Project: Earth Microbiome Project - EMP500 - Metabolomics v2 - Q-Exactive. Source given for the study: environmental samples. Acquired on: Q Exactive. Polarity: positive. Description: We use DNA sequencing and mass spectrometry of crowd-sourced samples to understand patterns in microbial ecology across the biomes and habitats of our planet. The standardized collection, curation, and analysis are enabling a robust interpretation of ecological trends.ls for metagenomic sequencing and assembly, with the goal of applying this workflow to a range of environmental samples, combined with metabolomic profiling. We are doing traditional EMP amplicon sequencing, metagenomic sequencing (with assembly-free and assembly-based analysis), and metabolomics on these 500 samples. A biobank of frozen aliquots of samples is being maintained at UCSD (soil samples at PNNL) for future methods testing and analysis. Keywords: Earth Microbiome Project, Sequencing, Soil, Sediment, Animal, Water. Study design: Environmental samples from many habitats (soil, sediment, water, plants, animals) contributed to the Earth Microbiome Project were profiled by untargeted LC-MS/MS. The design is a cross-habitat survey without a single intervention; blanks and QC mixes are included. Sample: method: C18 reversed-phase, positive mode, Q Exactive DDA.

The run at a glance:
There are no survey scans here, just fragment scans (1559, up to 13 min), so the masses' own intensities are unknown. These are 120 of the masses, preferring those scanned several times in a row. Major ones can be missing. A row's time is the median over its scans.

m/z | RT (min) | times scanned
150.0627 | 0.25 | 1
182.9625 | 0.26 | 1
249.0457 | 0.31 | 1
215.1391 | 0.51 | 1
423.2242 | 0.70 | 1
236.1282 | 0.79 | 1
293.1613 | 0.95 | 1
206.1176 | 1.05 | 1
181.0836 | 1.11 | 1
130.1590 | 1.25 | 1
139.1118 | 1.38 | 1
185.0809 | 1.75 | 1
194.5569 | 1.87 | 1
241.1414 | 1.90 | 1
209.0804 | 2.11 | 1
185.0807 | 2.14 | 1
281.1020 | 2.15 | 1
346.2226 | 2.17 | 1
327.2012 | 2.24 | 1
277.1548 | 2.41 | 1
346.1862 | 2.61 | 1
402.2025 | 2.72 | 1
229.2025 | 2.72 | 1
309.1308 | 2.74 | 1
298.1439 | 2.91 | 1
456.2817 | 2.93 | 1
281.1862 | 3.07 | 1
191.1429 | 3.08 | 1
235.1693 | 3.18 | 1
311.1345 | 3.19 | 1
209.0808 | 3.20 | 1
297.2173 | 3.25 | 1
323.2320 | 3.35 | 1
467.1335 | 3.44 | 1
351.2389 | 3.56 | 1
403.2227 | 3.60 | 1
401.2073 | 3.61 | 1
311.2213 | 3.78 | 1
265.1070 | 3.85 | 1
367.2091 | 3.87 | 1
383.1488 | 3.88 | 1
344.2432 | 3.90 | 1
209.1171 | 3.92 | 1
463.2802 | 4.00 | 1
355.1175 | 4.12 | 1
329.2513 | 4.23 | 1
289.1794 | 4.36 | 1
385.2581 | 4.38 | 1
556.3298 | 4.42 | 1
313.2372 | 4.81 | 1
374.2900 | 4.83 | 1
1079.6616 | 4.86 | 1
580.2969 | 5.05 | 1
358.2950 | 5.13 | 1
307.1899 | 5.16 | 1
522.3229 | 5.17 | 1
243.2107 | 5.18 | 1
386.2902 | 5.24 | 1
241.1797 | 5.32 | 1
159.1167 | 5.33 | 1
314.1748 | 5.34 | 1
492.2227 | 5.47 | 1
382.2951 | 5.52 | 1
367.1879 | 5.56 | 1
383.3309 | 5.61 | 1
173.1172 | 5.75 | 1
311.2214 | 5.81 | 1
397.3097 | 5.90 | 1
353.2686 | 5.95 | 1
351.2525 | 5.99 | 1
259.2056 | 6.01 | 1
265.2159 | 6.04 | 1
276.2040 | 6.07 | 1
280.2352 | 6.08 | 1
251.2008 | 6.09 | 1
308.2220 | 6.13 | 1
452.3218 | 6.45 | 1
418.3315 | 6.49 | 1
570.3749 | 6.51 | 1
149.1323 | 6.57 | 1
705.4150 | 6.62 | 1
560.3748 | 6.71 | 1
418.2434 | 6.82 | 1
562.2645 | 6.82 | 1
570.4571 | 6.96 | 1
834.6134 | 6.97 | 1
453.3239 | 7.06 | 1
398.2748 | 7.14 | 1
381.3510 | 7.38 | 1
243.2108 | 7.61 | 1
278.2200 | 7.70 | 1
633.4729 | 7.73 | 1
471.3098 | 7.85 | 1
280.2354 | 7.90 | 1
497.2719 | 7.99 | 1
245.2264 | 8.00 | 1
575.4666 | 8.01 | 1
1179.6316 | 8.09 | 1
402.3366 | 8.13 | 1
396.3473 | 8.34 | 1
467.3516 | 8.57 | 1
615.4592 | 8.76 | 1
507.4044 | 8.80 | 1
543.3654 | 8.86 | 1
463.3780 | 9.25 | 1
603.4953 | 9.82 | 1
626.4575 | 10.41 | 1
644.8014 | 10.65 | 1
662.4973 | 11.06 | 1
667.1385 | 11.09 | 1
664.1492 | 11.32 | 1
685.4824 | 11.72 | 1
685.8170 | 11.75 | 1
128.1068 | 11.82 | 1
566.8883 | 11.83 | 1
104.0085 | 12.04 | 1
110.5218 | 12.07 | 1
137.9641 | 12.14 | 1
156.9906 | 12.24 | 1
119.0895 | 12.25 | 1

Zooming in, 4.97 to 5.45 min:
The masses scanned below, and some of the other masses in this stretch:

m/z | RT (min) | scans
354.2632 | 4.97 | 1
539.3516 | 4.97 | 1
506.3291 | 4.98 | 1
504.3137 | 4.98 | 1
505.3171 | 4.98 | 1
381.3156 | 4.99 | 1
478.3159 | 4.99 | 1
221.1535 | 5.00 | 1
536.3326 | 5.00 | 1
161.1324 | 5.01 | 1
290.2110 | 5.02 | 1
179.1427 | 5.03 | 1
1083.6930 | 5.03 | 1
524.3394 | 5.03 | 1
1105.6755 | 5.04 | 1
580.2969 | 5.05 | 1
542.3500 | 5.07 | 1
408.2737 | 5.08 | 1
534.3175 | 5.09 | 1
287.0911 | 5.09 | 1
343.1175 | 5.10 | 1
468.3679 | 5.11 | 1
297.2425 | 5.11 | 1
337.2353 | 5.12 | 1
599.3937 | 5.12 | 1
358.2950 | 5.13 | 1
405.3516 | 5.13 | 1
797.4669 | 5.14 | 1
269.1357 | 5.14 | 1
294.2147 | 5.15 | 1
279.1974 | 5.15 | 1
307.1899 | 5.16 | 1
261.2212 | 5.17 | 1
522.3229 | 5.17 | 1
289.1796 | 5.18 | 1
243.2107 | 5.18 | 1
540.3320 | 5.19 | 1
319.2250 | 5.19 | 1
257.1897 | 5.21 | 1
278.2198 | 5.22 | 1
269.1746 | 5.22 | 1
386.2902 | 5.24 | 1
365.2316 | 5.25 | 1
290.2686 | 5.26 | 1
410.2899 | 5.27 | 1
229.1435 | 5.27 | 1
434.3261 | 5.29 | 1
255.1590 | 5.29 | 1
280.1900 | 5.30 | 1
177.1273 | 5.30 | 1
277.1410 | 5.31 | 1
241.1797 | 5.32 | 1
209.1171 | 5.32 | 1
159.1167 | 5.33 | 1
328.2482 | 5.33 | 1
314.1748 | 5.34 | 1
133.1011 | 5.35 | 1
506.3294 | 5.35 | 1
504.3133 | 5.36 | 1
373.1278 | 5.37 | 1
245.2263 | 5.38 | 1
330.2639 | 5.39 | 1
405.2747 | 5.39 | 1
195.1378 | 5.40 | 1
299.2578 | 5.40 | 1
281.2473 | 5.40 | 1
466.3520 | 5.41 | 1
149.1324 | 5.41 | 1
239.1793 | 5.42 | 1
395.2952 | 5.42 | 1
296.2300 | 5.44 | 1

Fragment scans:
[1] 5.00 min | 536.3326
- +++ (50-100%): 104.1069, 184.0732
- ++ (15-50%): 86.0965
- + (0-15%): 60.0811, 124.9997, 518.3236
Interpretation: Tentatively the lipid LPC 18:2;O (C26H50NO8P, [M+H]+). Estimated probability 0.95.
Assigned peaks:
- 60.0811: C3H10N+
- 86.0965: C5H12N+
- 104.1069: C5H14NO+
- 124.9997: C2H6O4P+
- 184.0732: C5H15NO4P+
- 518.3236: C26H49NO7P+ loss of H2O

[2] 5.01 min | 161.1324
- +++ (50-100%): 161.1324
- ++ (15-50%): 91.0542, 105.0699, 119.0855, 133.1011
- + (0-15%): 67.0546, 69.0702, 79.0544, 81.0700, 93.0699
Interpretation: Composition C12H17+; not identified further. Estimated probability 0.99.
Assigned peaks:
- 67.0546: C5H7+ loss of C7H10
- 69.0702: C5H9+ loss of C7H8
- 79.0544: C6H7+ loss of C6H10
- 81.0700: C6H9+ loss of C6H8
- 91.0542: C7H7+ loss of C5H10
- 93.0699: C7H9+ loss of C5H8
- 105.0699: C8H9+ loss of C4H8
- 119.0855: C9H11+ loss of C3H6
- 133.1011: C10H13+ loss of C2H4
- 161.1324: C12H17+ (precursor)

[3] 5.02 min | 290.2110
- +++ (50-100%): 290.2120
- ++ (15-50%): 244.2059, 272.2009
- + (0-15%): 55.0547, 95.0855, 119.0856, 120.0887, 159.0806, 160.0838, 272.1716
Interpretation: Composition C18H28NO2+; not identified further. Estimated probability 0.96.
Assigned peaks:
- 55.0547: C4H7+
- 95.0855: C7H11+ loss of C11H17NO2
- 119.0856: C9H11+ loss of C9H17NO2
- 159.0806: C11H11O+ loss of C7H17NO
- 244.2059: C17H26N+ loss of CH2O2
- 272.2009: C18H26NO+ loss of H2O
- 290.2120: C18H28NO2+ (precursor)

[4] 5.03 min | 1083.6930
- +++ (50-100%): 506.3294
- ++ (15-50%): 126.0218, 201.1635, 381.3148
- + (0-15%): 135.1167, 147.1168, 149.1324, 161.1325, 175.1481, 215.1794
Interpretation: Ion formula probably C58H103N2O12S2+. Estimated probability 0.89. Likely class: Steroids and steroid derivatives. Another ion of the same compound would help confirm this.
Assigned peaks:
- 126.0218: C2H8NO3S+
- 135.1167: C10H15+
- 147.1168: C11H15+
- 149.1324: C11H17+
- 161.1325: C12H17+
- 175.1481: C13H19+
- 201.1635: C15H21+
- 215.1794: C16H23+
- 381.3148: C27H41O+
- 506.3294: C29H48NO4S+

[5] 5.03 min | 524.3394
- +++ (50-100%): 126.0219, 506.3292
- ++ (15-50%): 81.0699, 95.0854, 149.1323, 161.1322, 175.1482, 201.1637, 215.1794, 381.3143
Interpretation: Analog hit: 3-hydroxy-5-cholestenoic acid | CC(CCCC(C)C1CCC2C3CC=C4CC(O)CCC4(C)C3CCC12C)C(=O)O | [M+H]+ | delta +107.0041 | +C2H5NO2S. 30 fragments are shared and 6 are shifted. Likely C29H49NO5S, observed as [M+H]+. The formula is firmer than the structure.
Assigned peaks:
- 81.0699: C6H9+
- 95.0854: C7H11+
- 149.1323: C11H17+
- 161.1322: C12H17+
- 175.1482: C13H19+
- 201.1637: C15H21+
- 215.1794: C16H23+
- 381.3143: C27H41O+
- 506.3292: C29H48NO4S+ loss of H2O

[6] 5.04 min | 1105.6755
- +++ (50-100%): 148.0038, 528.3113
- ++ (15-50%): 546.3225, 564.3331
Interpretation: Composition C58H102N2NaO12S2+; not identified further. Another ion of the same compound would help confirm this. Much of the strong signal is not assigned to this ion.

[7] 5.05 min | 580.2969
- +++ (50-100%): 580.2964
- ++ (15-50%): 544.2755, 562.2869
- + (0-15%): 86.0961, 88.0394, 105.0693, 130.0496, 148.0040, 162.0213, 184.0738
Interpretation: Elutes with scan 1, and together they fit one molecule, C26H50NO8P, as [M+H]+ there and [M+2Na-H]+ here. Going by this scan only: Precursor loses H2O to 562.2869, 2 H2O to 544.2755. Small ions: 130.0496 C5H8NO3+, 88.0394 C3H6NO2+, 86.0961 C5H12N+.

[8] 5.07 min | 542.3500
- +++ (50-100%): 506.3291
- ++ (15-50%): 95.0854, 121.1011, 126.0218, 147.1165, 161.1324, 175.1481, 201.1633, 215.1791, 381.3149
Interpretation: Level 3: related to the [M+H]+ ion of Tauro-Obeticholic acid, CCC1C(O)C2C3CCC(C(C)CCC(=O)NCCS(=O)(=O)O)C3(C)CCC2C2(C)CCC(O)CC12, with +CH2 (+14.0157 Da). 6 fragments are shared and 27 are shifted. Ion C29H52NO6S+, neutral C29H51NO6S. Probably one more CH2 (methylated form or homolog); the site is not known. The scaffold is a hypothesis.
Assigned peaks:
- 95.0854: C7H11+
- 121.1011: C9H13+
- 126.0218: C2H8NO3S+
- 147.1165: C11H15+
- 161.1324: C12H17+
- 175.1481: C13H19+
- 201.1633: C15H21+
- 215.1791: C16H23+
- 381.3149: C27H41O+
- 506.3291: C29H48NO4S+ loss of 2 H2O

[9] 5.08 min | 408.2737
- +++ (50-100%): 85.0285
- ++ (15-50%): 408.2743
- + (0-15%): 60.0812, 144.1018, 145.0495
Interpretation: CAR 16:4;O, C23H37NO5, [M+H]+; acylcarnitine by its class-specific fragments. Only the carbons, unsaturation and extra oxygens of the chain are known.
Assigned peaks:
- 60.0812: C3H10N+
- 85.0285: C4H5O2+
- 144.1018: C7H14NO2+
- 145.0495: C6H9O4+
- 408.2743: C23H38NO5+ (precursor)

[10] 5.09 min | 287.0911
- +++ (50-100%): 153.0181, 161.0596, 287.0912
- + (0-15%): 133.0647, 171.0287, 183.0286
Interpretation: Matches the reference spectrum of isosakuranetin. Formula C16H14O5, ion [M+H]+, structure COc1ccc(C2CC(=O)c3c(O)cc(O)cc3O2)cc1. Class: Flavonoids.
Assigned peaks:
- 133.0647: C9H9O+ loss of C7H6O4
- 153.0181: C7H5O4+ loss of C9H10O
- 161.0596: C10H9O2+ loss of C6H6O3
- 171.0287: C7H7O5+ loss of C9H8
- 287.0912: C16H15O5+ (precursor)

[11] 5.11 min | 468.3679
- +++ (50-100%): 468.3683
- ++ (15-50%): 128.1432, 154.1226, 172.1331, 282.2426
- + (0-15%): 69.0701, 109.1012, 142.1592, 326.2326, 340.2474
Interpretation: Ion formula probably C27H50NO5+. Estimated probability 0.69.
Assigned peaks:
- 69.0701: C5H9+
- 109.1012: C8H13+
- 128.1432: C8H18N+
- 142.1592: C9H20N+
- 154.1226: C9H16NO+
- 172.1331: C9H18NO2+
- 282.2426: C17H32NO2+ loss of C10H18O3
- 326.2326: C18H32NO4+ loss of C9H18O
- 340.2474: C19H34NO4+ loss of C8H16O
- 468.3683: C27H50NO5+ (precursor)

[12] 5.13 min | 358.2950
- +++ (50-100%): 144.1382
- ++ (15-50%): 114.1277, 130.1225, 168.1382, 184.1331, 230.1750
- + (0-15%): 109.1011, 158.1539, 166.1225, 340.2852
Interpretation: Composition C20H40NO4+; not identified further. Estimated probability 0.94.
Assigned peaks:
- 109.1011: C8H13+
- 114.1277: C7H16N+
- 130.1225: C7H16NO+
- 144.1382: C8H18NO+
- 158.1539: C9H20NO+
- 166.1225: C10H16NO+
- 168.1382: C10H18NO+ loss of C10H22O3
- 184.1331: C10H18NO2+ loss of C10H22O2
- 230.1750: C12H24NO3+ loss of C8H16O
- 340.2852: C20H38NO3+ loss of H2O

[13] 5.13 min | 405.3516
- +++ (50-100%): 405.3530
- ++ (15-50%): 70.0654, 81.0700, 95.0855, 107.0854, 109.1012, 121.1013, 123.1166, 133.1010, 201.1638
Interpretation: Small ions: 133.1010 C10H13+, 123.1166 C9H15+, 121.1013 C9H13+, 109.1012 C8H13+, 107.0854 C8H11+, 95.0855 C7H11+, 81.0700 C6H9+, 70.0654 C4H8N+.

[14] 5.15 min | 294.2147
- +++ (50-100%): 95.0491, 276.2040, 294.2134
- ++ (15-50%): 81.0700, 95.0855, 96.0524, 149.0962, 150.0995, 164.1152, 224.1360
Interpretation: Composition C18H29O3+; not identified further. What was isolated is the M+1 isotope of that ion. Estimated probability 0.98.

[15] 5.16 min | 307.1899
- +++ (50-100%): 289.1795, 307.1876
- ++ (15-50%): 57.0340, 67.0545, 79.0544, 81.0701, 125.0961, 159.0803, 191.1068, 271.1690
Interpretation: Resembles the [M+H-2H2O]+ spectrum of FA 18:2;O3 (m/z 293.2111); the precursor differs by +O -H2. 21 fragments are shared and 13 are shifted. Ion formula C18H27O4+. Probably CH2 oxidized to a carbonyl; the site is not known. Treat the relationship as a lead only.
Assigned peaks:
- 67.0545: C5H7+
- 79.0544: C6H7+
- 81.0701: C6H9+
- 125.0961: C8H13O+ loss of C10H14O3
- 159.0803: C11H11O+ loss of C7H16O3
- 271.1690: C18H23O2+ loss of 2 H2O
- 289.1795: C18H25O3+ loss of H2O
- 307.1876: C18H27O4+ (precursor)

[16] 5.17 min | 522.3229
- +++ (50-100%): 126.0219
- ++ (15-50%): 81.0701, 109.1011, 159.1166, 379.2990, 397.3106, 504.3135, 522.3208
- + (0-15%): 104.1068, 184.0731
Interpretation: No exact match. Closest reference: taurohyocholic acid, CC(CCC(=O)NCCS(=O)(=O)O)C1CCC2C3C(O)C(O)C4CC(O)CCC4(C)C3CCC12C ([M+H-2H2O]+ 480.2778), shifted by +42.0470 (+C3H6). 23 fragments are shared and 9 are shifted. Ion formula C29H48NO5S+. The link is tentative.
Assigned peaks:
- 81.0701: C6H9+
- 109.1011: C8H13+
- 126.0219: C2H8NO3S+
- 159.1166: C12H15+
- 379.2990: C27H39O+
- 397.3106: C27H41O2+ loss of C2H7NO3S
- 504.3135: C29H46NO4S+ loss of H2O
- 522.3208: C29H48NO5S+ (precursor)

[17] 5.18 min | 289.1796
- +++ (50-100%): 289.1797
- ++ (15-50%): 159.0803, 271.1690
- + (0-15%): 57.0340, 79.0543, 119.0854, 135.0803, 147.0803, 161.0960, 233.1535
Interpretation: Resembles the [M+H-H2O]+ spectrum of FA 18:4;O (m/z 275.2006); the precursor differs by +O -H2. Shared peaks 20, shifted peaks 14. That gives C18H25O3+. The formula is firmer than the structure.
Assigned peaks:
- 57.0340: C3H5O+
- 79.0543: C6H7+
- 119.0854: C9H11+ loss of C9H14O3
- 135.0803: C9H11O+ loss of C9H14O2
- 147.0803: C10H11O+ loss of C8H14O2
- 159.0803: C11H11O+ loss of C7H14O2
- 161.0960: C11H13O+ loss of C7H12O2
- 233.1535: C15H21O2+ loss of C3H4O
- 271.1690: C18H23O2+ loss of H2O
- 289.1797: C18H25O3+ (precursor)

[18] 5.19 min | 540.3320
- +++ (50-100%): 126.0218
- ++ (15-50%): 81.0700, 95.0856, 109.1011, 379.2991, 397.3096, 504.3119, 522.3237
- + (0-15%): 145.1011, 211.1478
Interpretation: Ion formula probably C32H46NO6+. Another ion of the same compound would help confirm this. Estimated probability 0.57.
Assigned peaks:
- 81.0700: C6H9+
- 95.0856: C7H11+
- 109.1011: C8H13+
- 145.1011: C11H13+
- 211.1478: C16H19+
- 379.2991: C27H39O+ loss of C5H7NO5
- 397.3096: C27H41O2+ loss of C5H5NO4
- 504.3119: C32H42NO4+ loss of 2 H2O

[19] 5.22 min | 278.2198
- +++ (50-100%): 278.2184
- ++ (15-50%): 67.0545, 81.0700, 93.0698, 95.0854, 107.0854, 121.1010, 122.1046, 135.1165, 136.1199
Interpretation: Composition C18H29O2+; not identified further. Estimated probability 0.98. Likely class: Fatty Acyls. What was isolated is the M+1 isotope of that ion.

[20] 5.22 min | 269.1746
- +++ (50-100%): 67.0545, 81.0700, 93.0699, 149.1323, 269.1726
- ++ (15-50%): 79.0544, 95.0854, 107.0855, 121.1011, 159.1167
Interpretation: Candidate ion formulas, none certain: C15H25O4+, score 0.85. If C15H25O4+: fragment formulas: 159.1167 C12H15+, 149.1323 C11H17+, 121.1011 C9H13+, 107.0855 C8H11+, 95.0854 C7H11+, 93.0699 C7H9+, 81.0700 C6H9+, 79.0544 C6H7+, 67.0545 C5H7+.

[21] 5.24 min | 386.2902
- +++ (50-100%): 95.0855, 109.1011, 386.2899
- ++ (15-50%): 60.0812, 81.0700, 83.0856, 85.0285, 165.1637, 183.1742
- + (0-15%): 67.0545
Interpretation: Composition C21H40NO5+; not identified further. Estimated probability 1.00.
Assigned peaks:
- 60.0812: C3H10N+
- 67.0545: C5H7+
- 81.0700: C6H9+
- 83.0856: C6H11+
- 85.0285: C4H5O2+
- 95.0855: C7H11+
- 109.1011: C8H13+
- 165.1637: C12H21+
- 183.1742: C12H23O+
- 386.2899: C21H40NO5+ (precursor)

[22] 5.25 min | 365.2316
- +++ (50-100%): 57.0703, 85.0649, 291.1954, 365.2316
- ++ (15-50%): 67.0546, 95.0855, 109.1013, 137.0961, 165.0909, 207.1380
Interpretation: Ion formula probably C21H33O5+. A better scan would help confirm this. Estimated probability 0.82.
Assigned peaks:
- 57.0703: C4H9+
- 67.0546: C5H7+
- 85.0649: C5H9O+
- 95.0855: C7H11+
- 109.1013: C8H13+
- 137.0961: C9H13O+
- 165.0909: C10H13O2+
- 207.1380: C13H19O2+ loss of C8H14O3
- 291.1954: C18H27O3+ loss of C3H6O2
- 365.2316: C21H33O5+ (precursor)

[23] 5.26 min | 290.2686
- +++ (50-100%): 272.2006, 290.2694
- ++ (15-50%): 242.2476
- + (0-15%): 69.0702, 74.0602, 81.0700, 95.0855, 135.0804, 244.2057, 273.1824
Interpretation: Ion formula probably C16H36NO3+. A better scan would help confirm this.

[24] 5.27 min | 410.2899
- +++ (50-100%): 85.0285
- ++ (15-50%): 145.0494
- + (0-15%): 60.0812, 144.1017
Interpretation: CAR 16:3;O, C23H39NO5, [M+H]+; acylcarnitine by its class-specific fragments. The places of the oxygens and of any double bond are not determined.
Assigned peaks:
- 60.0812: C3H10N+
- 85.0285: C4H5O2+
- 144.1017: C7H14NO2+
- 145.0494: C6H9O4+

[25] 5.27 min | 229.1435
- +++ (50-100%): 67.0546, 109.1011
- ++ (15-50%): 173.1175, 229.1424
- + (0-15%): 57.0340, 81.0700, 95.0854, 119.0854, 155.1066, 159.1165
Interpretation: Ion C12H21O4+, likely [M+H]+ of C12H20O4; structure open. Estimated probability 0.94.
Assigned peaks:
- 57.0340: C3H5O+ loss of C9H16O3
- 67.0546: C5H7+ loss of C7H14O4
- 81.0700: C6H9+ loss of C6H12O4
- 95.0854: C7H11+ loss of C5H10O4
- 109.1011: C8H13+ loss of C4H8O4
- 119.0854: C9H11+
- 155.1066: C9H15O2+ loss of C3H6O2
- 173.1175: C9H17O3+ loss of C3H4O
- 229.1424: C12H21O4+ (precursor)

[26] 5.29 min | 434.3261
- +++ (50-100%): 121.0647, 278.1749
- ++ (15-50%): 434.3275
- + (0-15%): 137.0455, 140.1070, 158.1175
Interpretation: Composition C26H44NO4+; not identified further. Estimated probability 0.95.
Assigned peaks:
- 121.0647: C8H9O+
- 140.1070: C8H14NO+
- 158.1175: C8H16NO2+
- 278.1749: C16H24NO3+ loss of C10H20O
- 434.3275: C26H44NO4+ (precursor)

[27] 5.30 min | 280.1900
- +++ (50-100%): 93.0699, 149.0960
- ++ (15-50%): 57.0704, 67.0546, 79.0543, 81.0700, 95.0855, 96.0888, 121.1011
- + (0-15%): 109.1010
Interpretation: Ion formula probably C16H26NO3+. Estimated probability 0.76.
Assigned peaks:
- 57.0704: C4H9+
- 67.0546: C5H7+
- 79.0543: C6H7+
- 81.0700: C6H9+ loss of C10H17NO3
- 93.0699: C7H9+ loss of C9H17NO3
- 95.0855: C7H11+ loss of C9H15NO3
- 109.1010: C8H13+ loss of C8H13NO3
- 121.1011: C9H13+ loss of C7H13NO3
- 149.0960: C10H13O+ loss of C6H13NO2

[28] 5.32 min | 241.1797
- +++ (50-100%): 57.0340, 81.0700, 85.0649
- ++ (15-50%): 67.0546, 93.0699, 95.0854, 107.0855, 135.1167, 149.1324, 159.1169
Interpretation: Composition C14H25O3+; not identified further. Estimated probability 0.99. Likely class: Fatty Acyls.
Assigned peaks:
- 57.0340: C3H5O+ loss of C11H20O2
- 67.0546: C5H7+ loss of C9H18O3
- 81.0700: C6H9+ loss of C8H16O3
- 85.0649: C5H9O+ loss of C9H16O2
- 93.0699: C7H9+ loss of C7H16O3
- 95.0854: C7H11+ loss of C7H14O3
- 107.0855: C8H11+ loss of C6H14O3
- 135.1167: C10H15+ loss of C4H10O3
- 149.1324: C11H17+ loss of C3H8O3
- 159.1169: C12H15+

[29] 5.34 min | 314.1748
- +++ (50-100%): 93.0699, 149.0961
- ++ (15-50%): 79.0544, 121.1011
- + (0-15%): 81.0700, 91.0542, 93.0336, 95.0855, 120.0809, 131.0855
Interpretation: Composition C19H24NO3+; not identified further. Estimated probability 0.98. Likely class: Carboxylic acids and derivatives.
Assigned peaks:
- 79.0544: C6H7+
- 81.0700: C6H9+
- 91.0542: C7H7+
- 93.0336: C6H5O+
- 93.0699: C7H9+
- 95.0855: C7H11+
- 120.0809: C8H10N+ loss of C11H14O3
- 121.1011: C9H13+ loss of C10H11NO3
- 131.0855: C10H11+ loss of C9H13NO3
- 149.0961: C10H13O+ loss of C9H11NO2

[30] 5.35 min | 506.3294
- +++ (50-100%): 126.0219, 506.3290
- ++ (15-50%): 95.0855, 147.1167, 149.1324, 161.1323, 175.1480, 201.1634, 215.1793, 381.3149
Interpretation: Tentatively 3alpha,7alpha-dihydroxy-5beta-cholestan-26-oyl taurine, CC(CCCC(C)C1CCC2C3C(O)CC4CC(O)CCC4(C)C3CCC12C)C(=O)NCCS(=O)(=O)O or a related isomer (C29H51NO6S, [M+H-2H2O]+). Estimated probability 0.51. Likely class: Steroids and steroid derivatives.
Candidates for C29H51NO6S [M+H-2H2O]+, with the chance of each:
- 3alpha,7alpha-dihydroxy-5beta-cholestan-26-oyl taurine, CC(CCCC(C)C1CCC2C3C(O)CC4CC(O)CCC4(C)C3CCC12C)C(=O)NCCS(=O)(=O)O (0.39)
- something else (0.61)
Assigned peaks:
- 95.0855: C7H11+
- 126.0219: C2H8NO3S+
- 147.1167: C11H15+
- 149.1324: C11H17+
- 161.1323: C12H17+
- 175.1480: C13H19+
- 201.1634: C15H21+
- 215.1793: C16H23+
- 381.3149: C27H41O+ loss of C2H7NO3S
- 506.3290: C29H48NO4S+ (precursor)

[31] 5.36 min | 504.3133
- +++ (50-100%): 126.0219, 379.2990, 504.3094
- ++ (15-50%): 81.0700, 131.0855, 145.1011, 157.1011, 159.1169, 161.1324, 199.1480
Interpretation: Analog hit: FA 22:6 amide of taurine | [M+H]+ | delta +68.0626 | +C5H8. 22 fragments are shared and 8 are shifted. That gives C29H45NO4S ([M+H]+). Treat the relationship as a lead only.
Assigned peaks:
- 126.0219: C2H8NO3S+
- 131.0855: C10H11+
- 145.1011: C11H13+
- 157.1011: C12H13+
- 159.1169: C12H15+
- 161.1324: C12H17+
- 199.1480: C15H19+
- 379.2990: C27H39O+ loss of C2H7NO3S
- 504.3094: C29H46NO4S+ (precursor)

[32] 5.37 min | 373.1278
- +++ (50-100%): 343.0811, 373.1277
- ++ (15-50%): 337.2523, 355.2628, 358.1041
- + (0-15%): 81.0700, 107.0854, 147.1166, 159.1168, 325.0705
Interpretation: Likely Tangeritin, COc1ccc(-c2cc(=O)c3c(OC)c(OC)c(OC)c(OC)c3o2)cc1 or a close isomer (C20H20O7, [M+H]+). Estimated probability 0.83.
Candidates for C20H20O7 [M+H]+, with the chance of each:
- Tangeritin, COc1ccc(-c2cc(=O)c3c(OC)c(OC)c(OC)c(OC)c3o2)cc1 (0.48)
- 5,6,7,8-tetramethoxy-2-(2-methoxyphenyl)chromen-4-one, COc1ccccc1-c1cc(=O)c2c(OC)c(OC)c(OC)c(OC)c2o1 (0.08)
- 3,5,6,7,8-Pentamethoxyflavone, COc1c(OC)c(OC)c2c(=O)c(OC)c(-c3ccccc3)oc2c1OC (0.07)
- 5,6,7,8-tetramethoxy-3-(4-methoxyphenyl)chromen-4-one, COc1ccc(-c2coc3c(OC)c(OC)c(OC)c(OC)c3c2=O)cc1 (0.03)
- something else (0.34)
Assigned peaks:
- 81.0700: C6H9+
- 107.0854: C8H11+
- 147.1166: C11H15+
- 159.1168: C12H15+
- 325.0705: C18H13O6+
- 343.0811: C18H15O7+ loss of C2H6
- 358.1041: C19H18O7+•
- 373.1277: C20H21O7+ (precursor)

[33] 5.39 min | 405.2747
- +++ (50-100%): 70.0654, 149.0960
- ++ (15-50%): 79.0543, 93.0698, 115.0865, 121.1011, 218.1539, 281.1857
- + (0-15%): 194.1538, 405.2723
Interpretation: Ion C23H37N2O4+, likely [M+H]+ of C23H36N2O4; structure open. Estimated probability 0.72.
Assigned peaks:
- 70.0654: C4H8N+
- 79.0543: C6H7+
- 93.0698: C7H9+
- 115.0865: C5H11N2O+
- 121.1011: C9H13+
- 149.0960: C10H13O+
- 194.1538: C12H20NO+
- 218.1539: C14H20NO+ loss of C9H17NO3
- 281.1857: C15H25N2O3+ loss of C8H12O
- 405.2723: C23H37N2O4+ (precursor)

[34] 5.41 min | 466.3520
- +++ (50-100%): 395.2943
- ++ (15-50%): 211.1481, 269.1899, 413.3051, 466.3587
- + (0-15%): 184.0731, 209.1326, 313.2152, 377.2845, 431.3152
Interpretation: Composition C27H48NO5+; not identified further. Estimated probability 0.99. Likely class: Steroids and steroid derivatives.
Assigned peaks:
- 209.1326: C16H17+
- 211.1481: C16H19+
- 377.2845: C27H37O+
- 395.2943: C27H39O2+
- 413.3051: C27H41O3+ loss of 2 H2O + NH3
- 431.3152: C27H43O4+ loss of H2O + NH3

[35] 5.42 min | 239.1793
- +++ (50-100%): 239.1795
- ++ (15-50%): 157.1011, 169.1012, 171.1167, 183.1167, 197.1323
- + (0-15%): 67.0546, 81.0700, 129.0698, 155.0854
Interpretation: Composition C18H23+; not identified further. Estimated probability 0.96.
Assigned peaks:
- 67.0546: C5H7+ loss of C13H16
- 81.0700: C6H9+ loss of C12H14
- 129.0698: C10H9+ loss of C8H14
- 155.0854: C12H11+ loss of C6H12
- 157.1011: C12H13+ loss of C6H10
- 169.1012: C13H13+ loss of C5H10
- 171.1167: C13H15+ loss of C5H8
- 183.1167: C14H15+ loss of C4H8
- 197.1323: C15H17+ loss of C3H6
- 239.1795: C18H23+ (precursor)

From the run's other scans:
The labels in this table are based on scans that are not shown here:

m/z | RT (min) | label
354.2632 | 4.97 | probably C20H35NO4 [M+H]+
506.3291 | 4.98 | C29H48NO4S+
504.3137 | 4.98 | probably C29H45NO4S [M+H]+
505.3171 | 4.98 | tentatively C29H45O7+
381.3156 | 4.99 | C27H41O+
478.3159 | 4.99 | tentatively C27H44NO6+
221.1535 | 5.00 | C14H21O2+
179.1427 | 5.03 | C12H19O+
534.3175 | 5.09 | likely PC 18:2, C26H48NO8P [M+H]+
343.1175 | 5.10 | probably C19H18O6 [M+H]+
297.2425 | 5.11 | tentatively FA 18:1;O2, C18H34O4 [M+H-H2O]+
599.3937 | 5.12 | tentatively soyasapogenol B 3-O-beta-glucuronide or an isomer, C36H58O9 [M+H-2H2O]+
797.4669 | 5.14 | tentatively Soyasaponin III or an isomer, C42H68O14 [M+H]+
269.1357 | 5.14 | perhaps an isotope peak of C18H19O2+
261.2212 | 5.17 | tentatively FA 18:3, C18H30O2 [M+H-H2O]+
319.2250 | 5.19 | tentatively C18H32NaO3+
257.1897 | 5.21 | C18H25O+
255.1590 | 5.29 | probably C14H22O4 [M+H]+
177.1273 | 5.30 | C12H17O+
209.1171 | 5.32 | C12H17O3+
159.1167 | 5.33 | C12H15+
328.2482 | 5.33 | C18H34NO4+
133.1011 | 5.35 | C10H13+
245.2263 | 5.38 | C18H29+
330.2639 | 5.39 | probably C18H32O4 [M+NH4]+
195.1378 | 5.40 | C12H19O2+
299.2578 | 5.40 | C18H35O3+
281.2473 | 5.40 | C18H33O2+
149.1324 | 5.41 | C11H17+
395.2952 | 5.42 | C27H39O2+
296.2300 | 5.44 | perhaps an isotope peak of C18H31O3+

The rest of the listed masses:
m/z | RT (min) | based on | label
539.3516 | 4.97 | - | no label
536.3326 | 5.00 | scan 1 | tentatively LPC 18:2;O, C26H50NO8P [M+H]+
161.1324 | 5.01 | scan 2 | C12H17+
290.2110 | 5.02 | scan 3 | C18H28NO2+
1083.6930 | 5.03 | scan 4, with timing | probably [2M+H]+ of the molecule that gives 542.3500 (C29H51NO6S)
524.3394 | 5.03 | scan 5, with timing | probably [M+H-H2O]+ of the molecule that gives 542.3500 (C29H51NO6S)
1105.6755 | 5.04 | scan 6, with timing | probably [2M+Na]+ of the molecule that gives 542.3500 (C29H51NO6S)
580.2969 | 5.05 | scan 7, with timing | probably [M+2Na-H]+ of the molecule that gives 536.3326 (tentatively LPC 18:2;O)
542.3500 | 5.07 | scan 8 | probably C29H51NO6S [M+H]+
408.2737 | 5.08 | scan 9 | CAR 16:4;O, C23H37NO5 [M+H]+
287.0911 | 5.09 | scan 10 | putatively isosakuranetin, C16H14O5 [M+H]+
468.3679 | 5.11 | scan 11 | tentatively C27H50NO5+
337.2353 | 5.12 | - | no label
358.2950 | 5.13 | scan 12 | C20H40NO4+
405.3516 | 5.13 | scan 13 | no label
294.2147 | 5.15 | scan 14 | perhaps an isotope peak of C18H29O3+
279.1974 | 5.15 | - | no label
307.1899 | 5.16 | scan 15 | C18H27O4+
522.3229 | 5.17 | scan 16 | C29H48NO5S+
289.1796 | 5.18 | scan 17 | C18H25O3+
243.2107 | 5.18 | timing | probably [M+H-2H2O]+ of the molecule that gives 261.2212 (tentatively FA 18:3)
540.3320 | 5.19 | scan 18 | tentatively C32H46NO6+
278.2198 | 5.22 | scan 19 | perhaps an isotope peak of C18H29O2+
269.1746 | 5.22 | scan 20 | no label
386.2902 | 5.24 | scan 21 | C21H40NO5+
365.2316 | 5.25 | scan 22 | tentatively C21H33O5+
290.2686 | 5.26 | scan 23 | tentatively C16H36NO3+
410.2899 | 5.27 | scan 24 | CAR 16:3;O, C23H39NO5 [M+H]+
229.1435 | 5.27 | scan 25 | probably C12H20O4 [M+H]+
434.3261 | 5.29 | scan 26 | C26H44NO4+
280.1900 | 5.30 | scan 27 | tentatively C16H26NO3+
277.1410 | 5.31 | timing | probably [M+Na]+ of the molecule that gives 255.1590 (C14H22O4)
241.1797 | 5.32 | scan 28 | C14H25O3+
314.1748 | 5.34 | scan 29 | C19H24NO3+
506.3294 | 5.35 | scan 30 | tentatively 3alpha,7alpha-dihydroxy-5beta-cholestan-26-oyl taurine or an isomer, C29H51NO6S [M+H-2H2O]+
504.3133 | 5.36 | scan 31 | probably C29H45NO4S [M+H]+
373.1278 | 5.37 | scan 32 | likely Tangeritin or an isomer, C20H20O7 [M+H]+
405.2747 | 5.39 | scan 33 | probably C23H36N2O4 [M+H]+
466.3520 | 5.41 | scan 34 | C27H48NO5+
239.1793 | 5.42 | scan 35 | C18H23+

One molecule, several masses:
- At 5.00 min, 2 masses probably come from one molecule, tentatively LPC 18:2;O (C26H50NO8P): 536.3326 [M+H]+ and 580.2969 [M+2Na-H]+.
- At 5.07 min, 4 masses probably come from one molecule, C29H51NO6S: 542.3500 [M+H]+, 524.3394 [M+H-H2O]+, 1083.6930 [2M+H]+ and 1105.6755 [2M+Na]+.
- At 5.17 min, 2 masses probably come from one molecule, tentatively FA 18:3 (C18H30O2): 261.2212 [M+H-H2O]+ and 243.2107 [M+H-2H2O]+.
- At 5.29 min, 2 masses probably come from one molecule, C14H22O4: 255.1590 [M+H]+ and 277.1410 [M+Na]+.